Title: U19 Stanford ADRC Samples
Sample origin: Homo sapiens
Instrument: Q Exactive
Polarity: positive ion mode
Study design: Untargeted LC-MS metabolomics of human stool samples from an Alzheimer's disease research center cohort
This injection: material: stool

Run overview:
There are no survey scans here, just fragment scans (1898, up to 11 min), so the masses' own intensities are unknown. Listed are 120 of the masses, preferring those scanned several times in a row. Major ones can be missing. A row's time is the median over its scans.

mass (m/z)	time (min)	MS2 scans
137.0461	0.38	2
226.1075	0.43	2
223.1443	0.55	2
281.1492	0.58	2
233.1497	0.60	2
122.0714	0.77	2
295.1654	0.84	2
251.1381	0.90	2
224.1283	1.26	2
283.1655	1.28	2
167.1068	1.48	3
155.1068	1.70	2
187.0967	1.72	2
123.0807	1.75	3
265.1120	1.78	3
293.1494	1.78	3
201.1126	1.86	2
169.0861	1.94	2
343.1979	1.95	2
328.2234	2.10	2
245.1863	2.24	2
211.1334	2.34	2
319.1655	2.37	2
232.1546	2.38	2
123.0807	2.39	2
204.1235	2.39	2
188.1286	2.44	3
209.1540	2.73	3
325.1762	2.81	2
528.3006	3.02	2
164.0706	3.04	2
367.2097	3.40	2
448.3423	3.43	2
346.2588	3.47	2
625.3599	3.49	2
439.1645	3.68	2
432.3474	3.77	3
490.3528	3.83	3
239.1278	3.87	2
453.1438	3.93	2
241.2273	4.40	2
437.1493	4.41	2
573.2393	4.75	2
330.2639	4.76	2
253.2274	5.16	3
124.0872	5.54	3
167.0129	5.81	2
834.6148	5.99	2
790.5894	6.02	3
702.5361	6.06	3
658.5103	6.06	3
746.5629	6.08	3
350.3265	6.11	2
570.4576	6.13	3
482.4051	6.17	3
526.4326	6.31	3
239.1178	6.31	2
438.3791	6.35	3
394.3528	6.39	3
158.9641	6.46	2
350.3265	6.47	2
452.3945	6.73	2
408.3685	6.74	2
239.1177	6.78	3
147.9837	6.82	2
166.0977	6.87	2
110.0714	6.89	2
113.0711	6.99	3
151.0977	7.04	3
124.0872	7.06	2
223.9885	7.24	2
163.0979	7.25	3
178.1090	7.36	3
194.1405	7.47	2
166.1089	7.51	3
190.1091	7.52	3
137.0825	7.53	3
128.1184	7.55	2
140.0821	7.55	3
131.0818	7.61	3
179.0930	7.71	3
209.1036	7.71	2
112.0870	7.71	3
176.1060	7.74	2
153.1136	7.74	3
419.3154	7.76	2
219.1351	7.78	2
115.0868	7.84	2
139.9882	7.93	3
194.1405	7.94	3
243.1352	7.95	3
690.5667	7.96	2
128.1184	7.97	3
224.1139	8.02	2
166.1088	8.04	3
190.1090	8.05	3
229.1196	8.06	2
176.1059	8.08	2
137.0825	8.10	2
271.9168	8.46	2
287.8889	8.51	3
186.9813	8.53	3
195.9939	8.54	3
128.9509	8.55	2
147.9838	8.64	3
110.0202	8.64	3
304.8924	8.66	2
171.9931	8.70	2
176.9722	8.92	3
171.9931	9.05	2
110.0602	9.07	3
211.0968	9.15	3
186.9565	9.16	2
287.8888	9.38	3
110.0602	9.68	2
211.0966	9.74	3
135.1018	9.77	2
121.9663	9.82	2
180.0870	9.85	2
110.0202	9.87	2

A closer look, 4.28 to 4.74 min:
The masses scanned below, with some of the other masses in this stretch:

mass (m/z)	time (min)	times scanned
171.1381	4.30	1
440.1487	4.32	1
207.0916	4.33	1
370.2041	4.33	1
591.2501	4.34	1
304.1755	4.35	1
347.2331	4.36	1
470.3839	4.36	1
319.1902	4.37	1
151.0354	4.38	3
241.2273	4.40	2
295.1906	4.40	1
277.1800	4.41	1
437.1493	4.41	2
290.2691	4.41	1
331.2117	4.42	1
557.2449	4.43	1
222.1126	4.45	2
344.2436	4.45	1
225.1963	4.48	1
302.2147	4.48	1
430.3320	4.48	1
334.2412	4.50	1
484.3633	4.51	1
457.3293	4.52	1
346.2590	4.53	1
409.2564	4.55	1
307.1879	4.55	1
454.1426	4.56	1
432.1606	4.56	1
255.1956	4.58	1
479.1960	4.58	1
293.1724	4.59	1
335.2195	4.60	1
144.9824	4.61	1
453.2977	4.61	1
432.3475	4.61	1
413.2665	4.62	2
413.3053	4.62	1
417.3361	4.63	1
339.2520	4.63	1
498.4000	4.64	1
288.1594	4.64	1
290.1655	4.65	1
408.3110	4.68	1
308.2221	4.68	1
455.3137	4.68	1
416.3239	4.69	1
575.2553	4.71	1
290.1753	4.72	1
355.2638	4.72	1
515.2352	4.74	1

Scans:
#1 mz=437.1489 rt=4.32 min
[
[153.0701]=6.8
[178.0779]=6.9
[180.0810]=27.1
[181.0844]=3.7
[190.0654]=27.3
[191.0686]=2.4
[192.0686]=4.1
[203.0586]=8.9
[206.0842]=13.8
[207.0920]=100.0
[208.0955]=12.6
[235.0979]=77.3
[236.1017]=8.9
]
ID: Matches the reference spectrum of Losartan carboxylic acid. Formula C22H21ClN6O2, ion [M+H]+, structure CCCCc1nc(Cl)c(C(=O)O)n1Cc1ccc(-c2ccccc2-c2nn[nH]n2)cc1. Compound class: Benzene and substituted derivatives.
Assigned peaks: 153.0701 C12H9+; 180.0810 C13H10N+; 190.0654 C14H8N+; 203.0586 C8H12ClN2O2+ (*n1c(CCCC)nc(Cl)c1C(=O)O); 206.0842 C14H10N2+•; 207.0920 C14H11N2+; 235.0979 C14H11N4+ (*Cc1ccc(-c2ccccc2-c2nn[nH]n2)cc1)

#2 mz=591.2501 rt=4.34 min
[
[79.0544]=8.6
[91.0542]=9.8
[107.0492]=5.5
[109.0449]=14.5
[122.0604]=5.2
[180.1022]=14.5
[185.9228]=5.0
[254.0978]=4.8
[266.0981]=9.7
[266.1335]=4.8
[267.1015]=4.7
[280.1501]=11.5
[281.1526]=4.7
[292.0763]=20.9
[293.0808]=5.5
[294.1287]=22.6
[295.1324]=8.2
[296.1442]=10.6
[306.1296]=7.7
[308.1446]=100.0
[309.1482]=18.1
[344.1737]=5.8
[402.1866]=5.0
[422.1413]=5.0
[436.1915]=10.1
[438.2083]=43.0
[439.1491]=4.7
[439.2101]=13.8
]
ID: C33H36FN2O7+; most likely C33H35FN2O7 as [M+H]+. No structure assigned.
Assigned peaks: 79.0544 C6H7+; 91.0542 C7H7+; 107.0492 C7H7O+; 109.0449 C7H6F+; 180.1022 C10H14NO2+; 266.0981 C17H13FNO+; 266.1335 C18H17FN+; 280.1501 C19H19FN+; 306.1296 C20H17FNO+; 402.1866 C26H25FNO2+; 422.1413 C24H21FNO5+; 439.1491 C23H23N2O7+

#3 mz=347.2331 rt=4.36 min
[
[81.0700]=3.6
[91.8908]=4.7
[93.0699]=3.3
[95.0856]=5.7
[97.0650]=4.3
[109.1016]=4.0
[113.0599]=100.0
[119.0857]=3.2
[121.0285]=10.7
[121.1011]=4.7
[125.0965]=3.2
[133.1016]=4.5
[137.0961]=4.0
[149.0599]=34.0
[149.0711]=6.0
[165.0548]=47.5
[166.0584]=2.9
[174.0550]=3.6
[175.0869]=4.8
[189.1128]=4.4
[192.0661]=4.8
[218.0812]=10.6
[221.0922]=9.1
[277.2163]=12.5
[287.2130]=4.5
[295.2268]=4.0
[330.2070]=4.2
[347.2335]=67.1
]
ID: The ion is C20H31N2O3+.
Assigned peaks: 95.0856 C7H11+; 97.0650 C6H9O+; 109.1016 C8H13+; 113.0599 C6H9O2+; 121.0285 C7H5O2+; 121.1011 C9H13+; 133.1016 C10H13+; 149.0599 C9H9O2+; 149.0711 C8H9N2O+; 165.0548 C9H9O3+; 175.0869 C10H11N2O+; 192.0661 C10H10NO3+; 218.0812 C12H12NO3+; 221.0922 C11H13N2O3+; 277.2163 C18H29O2+ loss of C2H2N2O; 287.2130 C18H27N2O+ loss of C2H4O2; 330.2070 C20H28NO3+ loss of NH3; 347.2335 precursor

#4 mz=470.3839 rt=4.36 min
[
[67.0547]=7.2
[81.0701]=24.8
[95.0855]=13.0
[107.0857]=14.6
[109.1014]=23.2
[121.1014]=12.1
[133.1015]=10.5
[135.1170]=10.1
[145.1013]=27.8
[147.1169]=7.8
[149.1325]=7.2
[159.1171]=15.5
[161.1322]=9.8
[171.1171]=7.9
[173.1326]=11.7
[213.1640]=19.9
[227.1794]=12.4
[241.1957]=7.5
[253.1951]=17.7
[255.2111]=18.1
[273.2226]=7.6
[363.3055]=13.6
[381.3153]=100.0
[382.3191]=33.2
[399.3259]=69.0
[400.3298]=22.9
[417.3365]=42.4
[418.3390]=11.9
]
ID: C27H52NO5+; most likely C27H48O5 as [M+NH4]+. No structure assigned. Class: Steroids and steroid derivatives.
Structure candidates for C27H48O5 [M+NH4]+, most likely first: 14% 5beta-Bufol, CC(CCCC(C)(O)CO)C1CCC2C3C(O)CC4CC(O)CCC4(C)C3CC(O)C12C; 8% 5b-Cholestane-3a,7a,12a,24,25-pentol, CC(CCC(O)C(C)(C)O)C1CCC2C3C(O)CC4CC(O)CCC4(C)C3CC(O)C12C; 5% 5b-Cholestane-3a,7a,12a,23R,25-pentol, CC(CC(O)CC(C)(C)O)C1CCC2C3C(O)CC4CC(O)CCC4(C)C3CC(O)C12C; 4% 5beta-cholestane-3alpha,7alpha,12alpha,24,26-pentol, CC(CO)C(O)CCC(C)C1CCC2C3C(O)CC4CC(O)CCC4(C)C3CC(O)C12C; 69% other
Assigned peaks: 67.0547 C5H7+; 81.0701 C6H9+; 95.0855 C7H11+; 107.0857 C8H11+; 109.1014 C8H13+; 121.1014 C9H13+; 133.1015 C10H13+; 135.1170 C10H15+; 145.1013 C11H13+; 147.1169 C11H15+; 149.1325 C11H17+; 159.1171 C12H15+; 161.1322 C12H17+; 171.1171 C13H15+; 173.1326 C13H17+; 213.1640 C16H21+; 227.1794 C17H23+; 241.1957 C18H25+; 253.1951 C19H25+; 255.2111 C19H27+; 381.3153 C27H41O+; 399.3259 C27H43O2+; 417.3365 C27H45O3+ loss of 2 H2O + NH3

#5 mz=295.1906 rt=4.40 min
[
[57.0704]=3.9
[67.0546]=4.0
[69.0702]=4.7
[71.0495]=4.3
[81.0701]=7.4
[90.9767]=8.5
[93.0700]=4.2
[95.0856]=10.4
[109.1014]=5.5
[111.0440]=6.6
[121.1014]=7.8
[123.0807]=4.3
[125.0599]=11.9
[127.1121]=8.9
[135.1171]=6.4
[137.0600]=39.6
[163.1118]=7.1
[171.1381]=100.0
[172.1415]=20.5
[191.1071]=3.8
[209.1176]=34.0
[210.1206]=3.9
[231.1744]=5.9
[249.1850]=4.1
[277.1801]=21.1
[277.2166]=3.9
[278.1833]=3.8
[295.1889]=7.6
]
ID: The ion is C17H27O4+.
Assigned peaks: 67.0546 C5H7+; 69.0702 C5H9+; 71.0495 C4H7O+; 81.0701 C6H9+; 93.0700 C7H9+; 95.0856 C7H11+; 109.1014 C8H13+; 111.0440 C6H7O2+; 121.1014 C9H13+; 123.0807 C8H11O+; 125.0599 C7H9O2+; 127.1121 C8H15O+; 135.1171 C10H15+; 137.0600 C8H9O2+; 163.1118 C11H15O+; 171.1381 C10H19O2+; 209.1176 C12H17O3+ loss of C5H10O; 231.1744 C16H23O+ loss of CH2O2 + H2O; 249.1850 C16H25O2+ loss of CH2O2; 277.1801 C17H25O3+ loss of H2O; 295.1889 precursor

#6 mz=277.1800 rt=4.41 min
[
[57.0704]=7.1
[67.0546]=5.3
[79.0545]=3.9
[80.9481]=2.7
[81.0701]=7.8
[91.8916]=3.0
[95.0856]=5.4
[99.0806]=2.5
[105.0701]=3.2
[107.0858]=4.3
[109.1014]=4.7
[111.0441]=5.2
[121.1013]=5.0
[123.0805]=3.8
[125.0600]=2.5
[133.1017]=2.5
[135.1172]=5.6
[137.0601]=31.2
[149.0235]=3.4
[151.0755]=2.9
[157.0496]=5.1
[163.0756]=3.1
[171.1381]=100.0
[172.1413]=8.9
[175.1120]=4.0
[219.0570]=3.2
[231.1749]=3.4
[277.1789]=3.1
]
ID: The ion is C17H25O3+.
Structure candidates for C17H24O3 [M+H]+, most likely first: 17% shogaol, CCCCCC=CC(=O)CCc1ccc(O)c(OC)c1; 83% other
Assigned peaks: 57.0704 C4H9+; 67.0546 C5H7+; 81.0701 C6H9+; 95.0856 C7H11+; 107.0858 C8H11+; 109.1014 C8H13+; 111.0441 C6H7O2+; 121.1013 C9H13+; 135.1172 C10H15+; 137.0601 C8H9O2+; 171.1381 C10H19O2+; 175.1120 C12H15O+; 277.1789 precursor

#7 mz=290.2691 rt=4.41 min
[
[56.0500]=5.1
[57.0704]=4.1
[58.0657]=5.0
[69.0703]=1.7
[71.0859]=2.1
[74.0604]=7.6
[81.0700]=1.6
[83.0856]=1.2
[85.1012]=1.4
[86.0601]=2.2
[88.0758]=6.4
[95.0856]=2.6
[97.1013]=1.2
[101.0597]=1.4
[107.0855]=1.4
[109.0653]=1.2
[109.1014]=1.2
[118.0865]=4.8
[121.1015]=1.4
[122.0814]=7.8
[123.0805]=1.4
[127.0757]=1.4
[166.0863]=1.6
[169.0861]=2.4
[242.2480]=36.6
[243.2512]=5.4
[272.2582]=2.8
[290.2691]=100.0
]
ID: The ion is C16H36NO3+.
Assigned peaks: 56.0500 C3H6N+; 57.0704 C4H9+; 58.0657 C3H8N+; 69.0703 C5H9+; 71.0859 C5H11+; 74.0604 C3H8NO+; 81.0700 C6H9+; 86.0601 C4H8NO+; 88.0758 C4H10NO+; 95.0856 C7H11+; 118.0865 C5H12NO2+; 122.0814 C4H12NO3+; 242.2480 C15H32NO+ loss of CH4O2; 272.2582 C16H34NO2+ loss of H2O; 290.2691 precursor

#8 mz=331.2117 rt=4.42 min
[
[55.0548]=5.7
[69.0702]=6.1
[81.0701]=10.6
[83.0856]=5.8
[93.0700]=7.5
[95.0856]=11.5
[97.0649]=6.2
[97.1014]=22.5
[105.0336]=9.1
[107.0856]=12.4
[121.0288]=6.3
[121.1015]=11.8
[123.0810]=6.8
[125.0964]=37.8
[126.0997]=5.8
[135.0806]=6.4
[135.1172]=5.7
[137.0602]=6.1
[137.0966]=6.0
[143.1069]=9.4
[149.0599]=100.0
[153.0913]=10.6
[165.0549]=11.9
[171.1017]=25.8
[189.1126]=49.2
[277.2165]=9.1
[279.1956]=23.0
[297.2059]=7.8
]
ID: Ion formula probably C17H31O6+.
Structure candidates for C17H30O6 [M+H]+, most likely first: 10% O=C(O)CCCCCCCOC(=O)CCCCCCCC(=O)O (in silico); 90% other
Assigned peaks: 55.0548 C4H7+; 69.0702 C5H9+; 81.0701 C6H9+; 83.0856 C6H11+; 93.0700 C7H9+; 95.0856 C7H11+; 97.0649 C6H9O+; 97.1014 C7H13+; 105.0336 C7H5O+; 107.0856 C8H11+; 121.0288 C7H5O2+; 121.1015 C9H13+; 123.0810 C8H11O+; 125.0964 C8H13O+; 135.0806 C9H11O+; 135.1172 C10H15+; 137.0602 C8H9O2+; 137.0966 C9H13O+; 143.1069 C8H15O2+; 149.0599 C9H9O2+; 153.0913 C9H13O2+; 165.0549 C9H9O3+; 171.1017 C9H15O3+; 189.1126 C9H17O4+

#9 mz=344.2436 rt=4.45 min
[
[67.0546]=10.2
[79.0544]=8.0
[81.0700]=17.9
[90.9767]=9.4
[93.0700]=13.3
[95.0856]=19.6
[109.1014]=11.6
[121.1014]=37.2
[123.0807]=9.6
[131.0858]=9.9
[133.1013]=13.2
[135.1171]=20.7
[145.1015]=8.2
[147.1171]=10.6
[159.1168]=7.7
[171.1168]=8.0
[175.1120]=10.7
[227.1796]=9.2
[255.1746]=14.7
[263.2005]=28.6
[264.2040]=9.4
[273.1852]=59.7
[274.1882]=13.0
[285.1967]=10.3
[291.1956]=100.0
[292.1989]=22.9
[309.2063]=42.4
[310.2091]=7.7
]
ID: C18H34NO5+; most likely C18H30O5 as [M+NH4]+. No structure assigned.
Assigned peaks: 67.0546 C5H7+; 79.0544 C6H7+; 81.0700 C6H9+; 93.0700 C7H9+; 95.0856 C7H11+; 109.1014 C8H13+; 121.1014 C9H13+; 123.0807 C8H11O+; 131.0858 C10H11+; 133.1013 C10H13+; 135.1171 C10H15+; 145.1015 C11H13+; 147.1171 C11H15+; 159.1168 C12H15+; 171.1168 C13H15+; 175.1120 C12H15O+; 227.1796 C17H23+; 255.1746 C18H23O+; 263.2005 C17H27O2+; 273.1852 C18H25O2+; 291.1956 C18H27O3+ loss of 2 H2O + NH3; 309.2063 C18H29O4+ loss of H2O + NH3

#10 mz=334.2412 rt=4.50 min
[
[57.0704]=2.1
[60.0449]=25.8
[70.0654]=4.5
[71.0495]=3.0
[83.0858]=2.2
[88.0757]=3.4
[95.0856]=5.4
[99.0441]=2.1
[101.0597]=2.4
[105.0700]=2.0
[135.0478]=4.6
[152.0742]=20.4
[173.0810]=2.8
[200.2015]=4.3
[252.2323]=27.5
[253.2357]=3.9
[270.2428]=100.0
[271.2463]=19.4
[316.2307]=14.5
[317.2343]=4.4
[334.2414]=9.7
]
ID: C17H36NO3S+; most likely C17H35NO3S as [M+H]+. No structure assigned.
Structure candidates for C17H35NO3S [M+H]+, most likely first: 19% CCCCCCCCCCCC(=O)NC(CO)CCS(C)=O (in silico); 81% other
Assigned peaks: 60.0449 C2H6NO+; 70.0654 C4H8N+; 95.0856 C7H11+; 135.0478 C5H11O2S+; 152.0742 C5H14NO2S+; 200.2015 C12H26NO+; 252.2323 C16H30NO+; 270.2428 C16H32NO2+ loss of CH4OS; 316.2307 C17H34NO2S+ loss of H2O; 334.2414 precursor

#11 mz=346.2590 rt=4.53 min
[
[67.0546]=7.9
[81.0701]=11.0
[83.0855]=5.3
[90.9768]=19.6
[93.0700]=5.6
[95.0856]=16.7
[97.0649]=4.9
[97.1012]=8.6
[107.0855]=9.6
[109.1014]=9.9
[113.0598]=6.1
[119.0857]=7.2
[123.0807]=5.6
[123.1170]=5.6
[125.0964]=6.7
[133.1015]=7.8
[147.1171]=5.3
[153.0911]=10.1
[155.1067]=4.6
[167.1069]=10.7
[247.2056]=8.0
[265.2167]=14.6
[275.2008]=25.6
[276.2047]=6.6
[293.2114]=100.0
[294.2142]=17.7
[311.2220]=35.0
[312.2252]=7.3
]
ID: C18H36NO5+; most likely C18H32O5 as [M+NH4]+. No structure assigned. Class: Fatty Acyls.
Assigned peaks: 67.0546 C5H7+; 81.0701 C6H9+; 83.0855 C6H11+; 93.0700 C7H9+; 95.0856 C7H11+; 97.0649 C6H9O+; 97.1012 C7H13+; 107.0855 C8H11+; 109.1014 C8H13+; 113.0598 C6H9O2+; 119.0857 C9H11+; 123.0807 C8H11O+; 123.1170 C9H15+; 125.0964 C8H13O+; 133.1015 C10H13+; 147.1171 C11H15+; 153.0911 C9H13O2+; 155.1067 C9H15O2+; 167.1069 C10H15O2+; 247.2056 C17H27O+; 265.2167 C17H29O2+; 275.2008 C18H27O2+; 293.2114 C18H29O3+ loss of 2 H2O + NH3; 311.2220 C18H31O4+ loss of H2O + NH3

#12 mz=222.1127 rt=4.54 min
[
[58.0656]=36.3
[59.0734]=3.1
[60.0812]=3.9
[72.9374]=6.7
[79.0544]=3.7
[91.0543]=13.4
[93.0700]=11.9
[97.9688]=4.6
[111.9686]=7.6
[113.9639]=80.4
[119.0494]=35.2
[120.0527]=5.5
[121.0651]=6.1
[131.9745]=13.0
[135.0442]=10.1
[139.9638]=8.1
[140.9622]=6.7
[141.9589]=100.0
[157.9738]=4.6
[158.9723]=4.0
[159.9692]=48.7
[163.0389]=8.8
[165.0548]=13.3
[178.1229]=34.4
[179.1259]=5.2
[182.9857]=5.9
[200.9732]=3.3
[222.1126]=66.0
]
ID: Ion formula probably C12H16NO3+. Much of the strong signal is not assigned to this ion.

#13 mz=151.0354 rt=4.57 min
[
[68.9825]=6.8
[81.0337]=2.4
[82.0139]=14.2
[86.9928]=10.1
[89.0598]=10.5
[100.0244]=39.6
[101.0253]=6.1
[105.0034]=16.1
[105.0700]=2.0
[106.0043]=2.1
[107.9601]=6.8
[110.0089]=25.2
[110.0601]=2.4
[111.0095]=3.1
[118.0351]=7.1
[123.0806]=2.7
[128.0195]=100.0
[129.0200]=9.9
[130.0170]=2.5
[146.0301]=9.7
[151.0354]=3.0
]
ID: Likely magnesium adduct ion: MgC5H7N2O2+.

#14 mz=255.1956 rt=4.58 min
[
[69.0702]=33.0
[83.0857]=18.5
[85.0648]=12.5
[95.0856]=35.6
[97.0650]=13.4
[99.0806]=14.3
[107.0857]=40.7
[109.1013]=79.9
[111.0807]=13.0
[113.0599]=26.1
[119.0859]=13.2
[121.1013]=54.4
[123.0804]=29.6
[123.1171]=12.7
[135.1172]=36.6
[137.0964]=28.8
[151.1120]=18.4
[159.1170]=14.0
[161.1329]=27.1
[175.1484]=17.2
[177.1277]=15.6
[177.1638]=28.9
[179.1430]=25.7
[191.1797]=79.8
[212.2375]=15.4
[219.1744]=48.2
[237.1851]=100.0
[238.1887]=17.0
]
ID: The ion is C15H27O3+.
Assigned peaks: 69.0702 C5H9+; 83.0857 C6H11+; 85.0648 C5H9O+; 95.0856 C7H11+; 97.0650 C6H9O+; 99.0806 C6H11O+; 107.0857 C8H11+; 109.1013 C8H13+; 111.0807 C7H11O+; 113.0599 C6H9O2+; 119.0859 C9H11+; 121.1013 C9H13+; 123.0804 C8H11O+; 123.1171 C9H15+; 135.1172 C10H15+; 137.0964 C9H13O+; 151.1120 C10H15O+; 159.1170 C12H15+; 161.1329 C12H17+; 175.1484 C13H19+; 177.1277 C12H17O+; 177.1638 C13H21+ loss of C2H6O3; 179.1430 C12H19O+ loss of C3H8O2; 191.1797 C14H23+ loss of CH2O2 + H2O; 219.1744 C15H23O+ loss of 2 H2O; 237.1851 C15H25O2+ loss of H2O

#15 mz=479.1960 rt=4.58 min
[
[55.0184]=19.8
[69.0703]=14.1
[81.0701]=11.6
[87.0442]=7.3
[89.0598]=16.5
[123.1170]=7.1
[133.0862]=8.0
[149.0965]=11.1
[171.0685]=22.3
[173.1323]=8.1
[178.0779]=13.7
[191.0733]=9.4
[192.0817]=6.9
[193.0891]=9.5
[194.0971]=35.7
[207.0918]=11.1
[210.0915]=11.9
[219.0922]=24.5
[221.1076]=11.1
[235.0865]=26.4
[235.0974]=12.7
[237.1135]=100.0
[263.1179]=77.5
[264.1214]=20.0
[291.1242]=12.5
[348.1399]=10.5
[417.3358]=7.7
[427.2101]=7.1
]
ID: Fragments with one fitting formula: 173.1323 C13H17+, 149.0965 C10H13O+, 133.0862 C6H13O3+, 123.1170 C9H15+, 89.0598 C4H9O2+, 87.0442 C4H7O2+, 81.0701 C6H9+, 69.0703 C5H9+, 55.0184 C3H3O+. Ranked ion formulas (unconfirmed): C22H31N4O6S+ 0.14.

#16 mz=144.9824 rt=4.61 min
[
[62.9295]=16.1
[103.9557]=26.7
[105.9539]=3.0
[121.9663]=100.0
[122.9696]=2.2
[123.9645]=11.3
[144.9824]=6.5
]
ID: Reads as inorganic or metal-containing ion.

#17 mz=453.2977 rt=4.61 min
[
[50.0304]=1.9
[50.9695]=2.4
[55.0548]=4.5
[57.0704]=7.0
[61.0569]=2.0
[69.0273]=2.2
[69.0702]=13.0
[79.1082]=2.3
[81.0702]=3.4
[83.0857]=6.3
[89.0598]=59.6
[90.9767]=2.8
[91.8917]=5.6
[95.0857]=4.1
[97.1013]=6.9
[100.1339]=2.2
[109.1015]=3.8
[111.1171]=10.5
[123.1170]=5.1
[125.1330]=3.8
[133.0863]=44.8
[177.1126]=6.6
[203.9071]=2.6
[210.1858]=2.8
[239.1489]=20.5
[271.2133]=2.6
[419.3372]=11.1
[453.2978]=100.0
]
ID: Fragments with one fitting formula: 133.0863 C6H13O3+, 125.1330 C9H17+, 123.1170 C9H15+, 111.1171 C8H15+, 109.1015 C8H13+, 97.1013 C7H13+, 95.0857 C7H11+, 89.0598 C4H9O2+, 83.0857 C6H11+, 81.0702 C6H9+, 69.0702 C5H9+, 57.0704 C4H9+, 55.0548 C4H7+. Ranked ion formulas (unconfirmed): C22H46O7P+ 0.34.

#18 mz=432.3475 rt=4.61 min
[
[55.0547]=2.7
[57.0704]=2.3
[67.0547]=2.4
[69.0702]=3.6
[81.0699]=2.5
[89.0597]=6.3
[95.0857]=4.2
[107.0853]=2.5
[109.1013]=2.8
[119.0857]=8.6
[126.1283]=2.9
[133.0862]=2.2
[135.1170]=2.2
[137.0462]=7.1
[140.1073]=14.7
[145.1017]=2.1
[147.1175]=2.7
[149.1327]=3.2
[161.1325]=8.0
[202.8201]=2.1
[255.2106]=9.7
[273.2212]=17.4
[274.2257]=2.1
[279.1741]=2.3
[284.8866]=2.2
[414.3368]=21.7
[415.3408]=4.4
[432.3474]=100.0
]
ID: C27H46NO3+; most likely C27H45NO3 as [M+H]+. No structure assigned. Class: Steroids and steroid derivatives.
Assigned peaks: 55.0547 C4H7+; 57.0704 C4H9+; 67.0547 C5H7+; 69.0702 C5H9+; 81.0699 C6H9+; 95.0857 C7H11+; 107.0853 C8H11+; 109.1013 C8H13+; 119.0857 C9H11+; 126.1283 C8H16N+; 135.1170 C10H15+; 140.1073 C8H14NO+; 145.1017 C11H13+; 147.1175 C11H15+; 149.1327 C11H17+; 161.1325 C12H17+; 255.2106 C19H27+; 273.2212 C19H29O+; 414.3368 C27H44NO2+ loss of H2O; 432.3474 precursor

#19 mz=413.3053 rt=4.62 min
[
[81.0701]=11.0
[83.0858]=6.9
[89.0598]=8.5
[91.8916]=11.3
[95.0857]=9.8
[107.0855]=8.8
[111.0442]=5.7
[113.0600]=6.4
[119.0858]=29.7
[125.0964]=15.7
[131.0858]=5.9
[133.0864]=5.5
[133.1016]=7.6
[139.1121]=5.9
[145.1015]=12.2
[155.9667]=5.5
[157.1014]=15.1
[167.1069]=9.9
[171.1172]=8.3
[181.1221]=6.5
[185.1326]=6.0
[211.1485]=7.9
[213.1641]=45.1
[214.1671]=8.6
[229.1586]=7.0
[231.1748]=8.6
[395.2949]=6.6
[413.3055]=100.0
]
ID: The ion is C27H41O3+.
Structure candidates for C27H40O3 [M+H]+, most likely first: 16% Calcipotriol, C=C1C(=CC=C2CCCC3(C)C2CCC3C(C)C=CC(O)C2CC2)CC(O)CC1O; 8% CCCCc1ccc(C)c2c1CC(CC(CCC)C(CC)C(=O)CC(C)=O)CC2=O; 5% CC1CCC2(OC1)OC1C=C3C4CC=C5CC(O)CCC5(C)C4CCC3(C)C1C2C; 3% Cc1c(CCC(C)CO)oc2c1C1(C)CCC3C(CC=C4CC(O)CCC43C)C1C2; 68% other
Assigned peaks: 81.0701 C6H9+; 83.0858 C6H11+; 95.0857 C7H11+; 107.0855 C8H11+; 111.0442 C6H7O2+; 113.0600 C6H9O2+; 119.0858 C9H11+; 125.0964 C8H13O+; 131.0858 C10H11+; 133.1016 C10H13+; 139.1121 C9H15O+; 145.1015 C11H13+; 157.1014 C12H13+; 167.1069 C10H15O2+; 171.1172 C13H15+; 181.1221 C11H17O2+; 185.1326 C14H17+; 211.1485 C16H19+; 213.1641 C16H21+; 229.1586 C16H21O+; 231.1748 C16H23O+; 395.2949 C27H39O2+ loss of H2O; 413.3055 precursor

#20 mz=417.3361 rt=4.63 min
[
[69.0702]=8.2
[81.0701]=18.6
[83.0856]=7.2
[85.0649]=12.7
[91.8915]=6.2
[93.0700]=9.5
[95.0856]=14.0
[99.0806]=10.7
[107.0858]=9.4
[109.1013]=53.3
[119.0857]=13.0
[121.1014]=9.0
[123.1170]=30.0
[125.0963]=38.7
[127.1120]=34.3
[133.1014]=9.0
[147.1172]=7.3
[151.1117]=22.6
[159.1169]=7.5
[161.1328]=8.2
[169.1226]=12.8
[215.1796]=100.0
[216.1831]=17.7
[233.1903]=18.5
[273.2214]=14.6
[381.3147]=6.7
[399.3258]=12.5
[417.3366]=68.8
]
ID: The ion is C27H45O3+.
Assigned peaks: 69.0702 C5H9+; 81.0701 C6H9+; 83.0856 C6H11+; 85.0649 C5H9O+; 93.0700 C7H9+; 95.0856 C7H11+; 99.0806 C6H11O+; 107.0858 C8H11+; 109.1013 C8H13+; 119.0857 C9H11+; 121.1014 C9H13+; 123.1170 C9H15+; 125.0963 C8H13O+; 127.1120 C8H15O+; 133.1014 C10H13+; 147.1172 C11H15+; 151.1117 C10H15O+; 159.1169 C12H15+; 161.1328 C12H17+; 169.1226 C10H17O2+; 215.1796 C16H23+; 233.1903 C16H25O+; 273.2214 C19H29O+; 381.3147 C27H41O+ loss of 2 H2O; 399.3258 C27H43O2+ loss of H2O; 417.3366 precursor

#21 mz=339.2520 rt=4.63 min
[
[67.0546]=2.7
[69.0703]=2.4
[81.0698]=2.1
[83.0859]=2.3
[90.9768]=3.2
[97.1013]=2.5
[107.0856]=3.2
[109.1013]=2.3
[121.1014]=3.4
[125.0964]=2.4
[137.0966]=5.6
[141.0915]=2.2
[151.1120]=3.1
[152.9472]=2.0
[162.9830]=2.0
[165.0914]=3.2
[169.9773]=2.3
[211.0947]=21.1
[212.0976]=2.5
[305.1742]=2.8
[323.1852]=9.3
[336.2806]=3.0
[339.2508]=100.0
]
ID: Ion formula probably C18H36NaO4+. This scan alone may not settle the call.
Structure candidates for C18H36O4 [M+Na]+, most likely first: 33% 9,10-Dihydroxystearic acid, CCCCCCCCC(O)C(O)CCCCCCCC(=O)O; 67% other
Assigned peaks: 67.0546 C5H7+; 69.0703 C5H9+; 81.0698 C6H9+; 83.0859 C6H11+; 97.1013 C7H13+; 107.0856 C8H11+; 109.1013 C8H13+; 121.1014 C9H13+; 125.0964 C8H13O+; 137.0966 C9H13O+; 141.0915 C8H13O2+; 151.1120 C10H15O+; 211.0947 C9H16NaO4+; 339.2508 precursor

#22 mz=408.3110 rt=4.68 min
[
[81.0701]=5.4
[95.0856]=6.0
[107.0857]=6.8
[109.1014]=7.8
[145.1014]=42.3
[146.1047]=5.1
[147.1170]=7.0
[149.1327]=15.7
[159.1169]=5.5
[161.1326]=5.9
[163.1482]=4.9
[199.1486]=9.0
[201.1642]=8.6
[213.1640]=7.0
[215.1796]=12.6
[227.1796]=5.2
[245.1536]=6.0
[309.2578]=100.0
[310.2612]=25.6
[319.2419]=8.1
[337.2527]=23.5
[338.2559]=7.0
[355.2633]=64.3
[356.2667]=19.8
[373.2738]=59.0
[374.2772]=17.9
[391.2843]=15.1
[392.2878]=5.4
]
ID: Level 3: C24H38O4 | [M+NH4]+ | 12-Ketolithocholic acid or isomer | CC(CCC(=O)O)C1CCC2C3CCC4CC(O)CCC4(C)C3CC(=O)C12C. Class: Lipids and lipid-like molecules > Steroids and steroid derivatives.
Assigned peaks: 81.0701 C6H9+; 95.0856 C7H11+; 107.0857 C8H11+; 109.1014 C8H13+; 145.1014 C11H13+; 147.1170 C11H15+; 149.1327 C11H17+; 159.1169 C12H15+; 161.1326 C12H17+; 163.1482 C12H19+; 199.1486 C15H19+; 201.1642 C15H21+; 213.1640 C16H21+; 215.1796 C16H23+; 309.2578 C23H33+; 337.2527 C24H33O+; 355.2633 C24H35O2+ loss of 2 H2O + NH3; 373.2738 C24H37O3+ loss of H2O + NH3; 391.2843 C24H39O4+ loss of NH3

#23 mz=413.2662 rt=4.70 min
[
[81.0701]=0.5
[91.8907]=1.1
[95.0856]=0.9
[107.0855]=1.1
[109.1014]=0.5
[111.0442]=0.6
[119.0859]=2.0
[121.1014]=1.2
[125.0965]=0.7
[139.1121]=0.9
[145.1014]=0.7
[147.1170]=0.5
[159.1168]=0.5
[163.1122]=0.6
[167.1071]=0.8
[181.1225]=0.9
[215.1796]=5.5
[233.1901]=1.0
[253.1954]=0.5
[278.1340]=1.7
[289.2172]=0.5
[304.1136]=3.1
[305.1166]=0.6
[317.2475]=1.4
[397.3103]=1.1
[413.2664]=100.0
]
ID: Comes out with scan 22, and together they fit one molecule, C24H38O4, as [M+NH4]+ there and [M+Na]+ here. So this ion is probably C24H38NaO4+.
Structure candidates for C24H38O4 [M+Na]+, most likely first: 25% 3a,7k-chenodeoxy-cholic-acid, CC(CCC(=O)O)C1CCC2C3C(=O)CC4CC(O)CCC4(C)C3CCC12C; 9% Apocholic acid, CC(CCC(=O)O)C1CCC2=C3CCC4CC(O)CCC4(C)C3CC(O)C21C; 66% other
Assigned peaks: 81.0701 C6H9+; 95.0856 C7H11+; 107.0855 C8H11+; 109.1014 C8H13+; 111.0442 C6H7O2+; 119.0859 C9H11+; 121.1014 C9H13+; 125.0965 C8H13O+; 139.1121 C9H15O+; 145.1014 C11H13+; 147.1170 C11H15+; 159.1168 C12H15+; 163.1122 C11H15O+; 167.1071 C10H15O2+; 181.1225 C11H17O2+; 215.1796 C16H23+; 233.1901 C16H25O+; 253.1954 C19H25+; 289.2172 C19H29O2+; 317.2475 C21H33O2+ loss of C3H5NaO2; 413.2664 precursor

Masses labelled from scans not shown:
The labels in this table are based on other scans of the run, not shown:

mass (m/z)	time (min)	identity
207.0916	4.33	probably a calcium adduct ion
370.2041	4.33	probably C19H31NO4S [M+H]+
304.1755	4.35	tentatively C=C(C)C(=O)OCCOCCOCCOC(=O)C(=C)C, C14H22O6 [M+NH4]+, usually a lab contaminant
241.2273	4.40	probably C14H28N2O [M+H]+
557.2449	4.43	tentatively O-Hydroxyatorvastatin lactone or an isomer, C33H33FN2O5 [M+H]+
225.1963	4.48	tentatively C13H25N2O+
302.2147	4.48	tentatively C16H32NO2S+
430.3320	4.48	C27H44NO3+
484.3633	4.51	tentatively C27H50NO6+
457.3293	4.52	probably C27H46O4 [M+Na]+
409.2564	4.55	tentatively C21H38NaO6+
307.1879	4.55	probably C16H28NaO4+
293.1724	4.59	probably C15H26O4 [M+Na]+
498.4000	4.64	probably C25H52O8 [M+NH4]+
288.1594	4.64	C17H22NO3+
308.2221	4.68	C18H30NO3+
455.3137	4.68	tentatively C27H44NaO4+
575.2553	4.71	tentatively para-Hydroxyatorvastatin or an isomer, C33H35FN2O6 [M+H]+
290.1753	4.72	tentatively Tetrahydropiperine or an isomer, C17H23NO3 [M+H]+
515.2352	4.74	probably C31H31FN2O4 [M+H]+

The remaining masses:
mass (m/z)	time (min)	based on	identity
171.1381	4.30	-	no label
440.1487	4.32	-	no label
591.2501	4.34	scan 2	probably C33H35FN2O7 [M+H]+
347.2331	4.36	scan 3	C20H31N2O3+
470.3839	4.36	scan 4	probably C27H48O5 [M+NH4]+
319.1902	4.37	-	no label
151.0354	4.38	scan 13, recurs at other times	probably a magnesium adduct ion (perhaps background, or a peak's tail)
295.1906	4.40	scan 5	C17H27O4+
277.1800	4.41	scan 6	C17H25O3+
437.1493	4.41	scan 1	putatively Losartan carboxylic acid, C22H21ClN6O2 [M+H]+
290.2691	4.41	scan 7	C16H36NO3+
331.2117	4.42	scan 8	tentatively C17H31O6+
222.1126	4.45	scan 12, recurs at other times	tentatively C12H16NO3+ (the spectrum may be mixed) (perhaps background, or a peak's tail)
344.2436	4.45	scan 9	probably C18H30O5 [M+NH4]+
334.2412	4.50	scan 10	probably C17H35NO3S [M+H]+
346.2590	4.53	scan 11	probably C18H32O5 [M+NH4]+
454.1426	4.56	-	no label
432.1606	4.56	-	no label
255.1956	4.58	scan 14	C15H27O3+
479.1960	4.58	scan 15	no label
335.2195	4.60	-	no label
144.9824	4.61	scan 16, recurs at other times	probably an inorganic or metal-containing ion (perhaps background, or a peak's tail)
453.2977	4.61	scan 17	no label
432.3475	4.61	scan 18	probably C27H45NO3 [M+H]+
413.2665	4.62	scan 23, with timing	probably [M+Na]+ of the molecule that gives 408.3110 (tentatively 12-Ketolithocholic acid or an isomer)
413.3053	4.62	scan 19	C27H41O3+
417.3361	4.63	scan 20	C27H45O3+
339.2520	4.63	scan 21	tentatively C18H36NaO4+
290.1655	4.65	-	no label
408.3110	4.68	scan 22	tentatively 12-Ketolithocholic acid or an isomer, C24H38O4 [M+NH4]+
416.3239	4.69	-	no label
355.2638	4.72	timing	probably [M+H-2H2O]+ of the molecule that gives 408.3110 (tentatively 12-Ketolithocholic acid or an isomer)

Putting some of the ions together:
- At 4.68 min, 3 masses probably come from one molecule, tentatively 12-Ketolithocholic acid or an isomer (C24H38O4): 408.3110 [M+NH4]+, 413.2665 [M+Na]+ and 355.2638 [M+H-2H2O]+.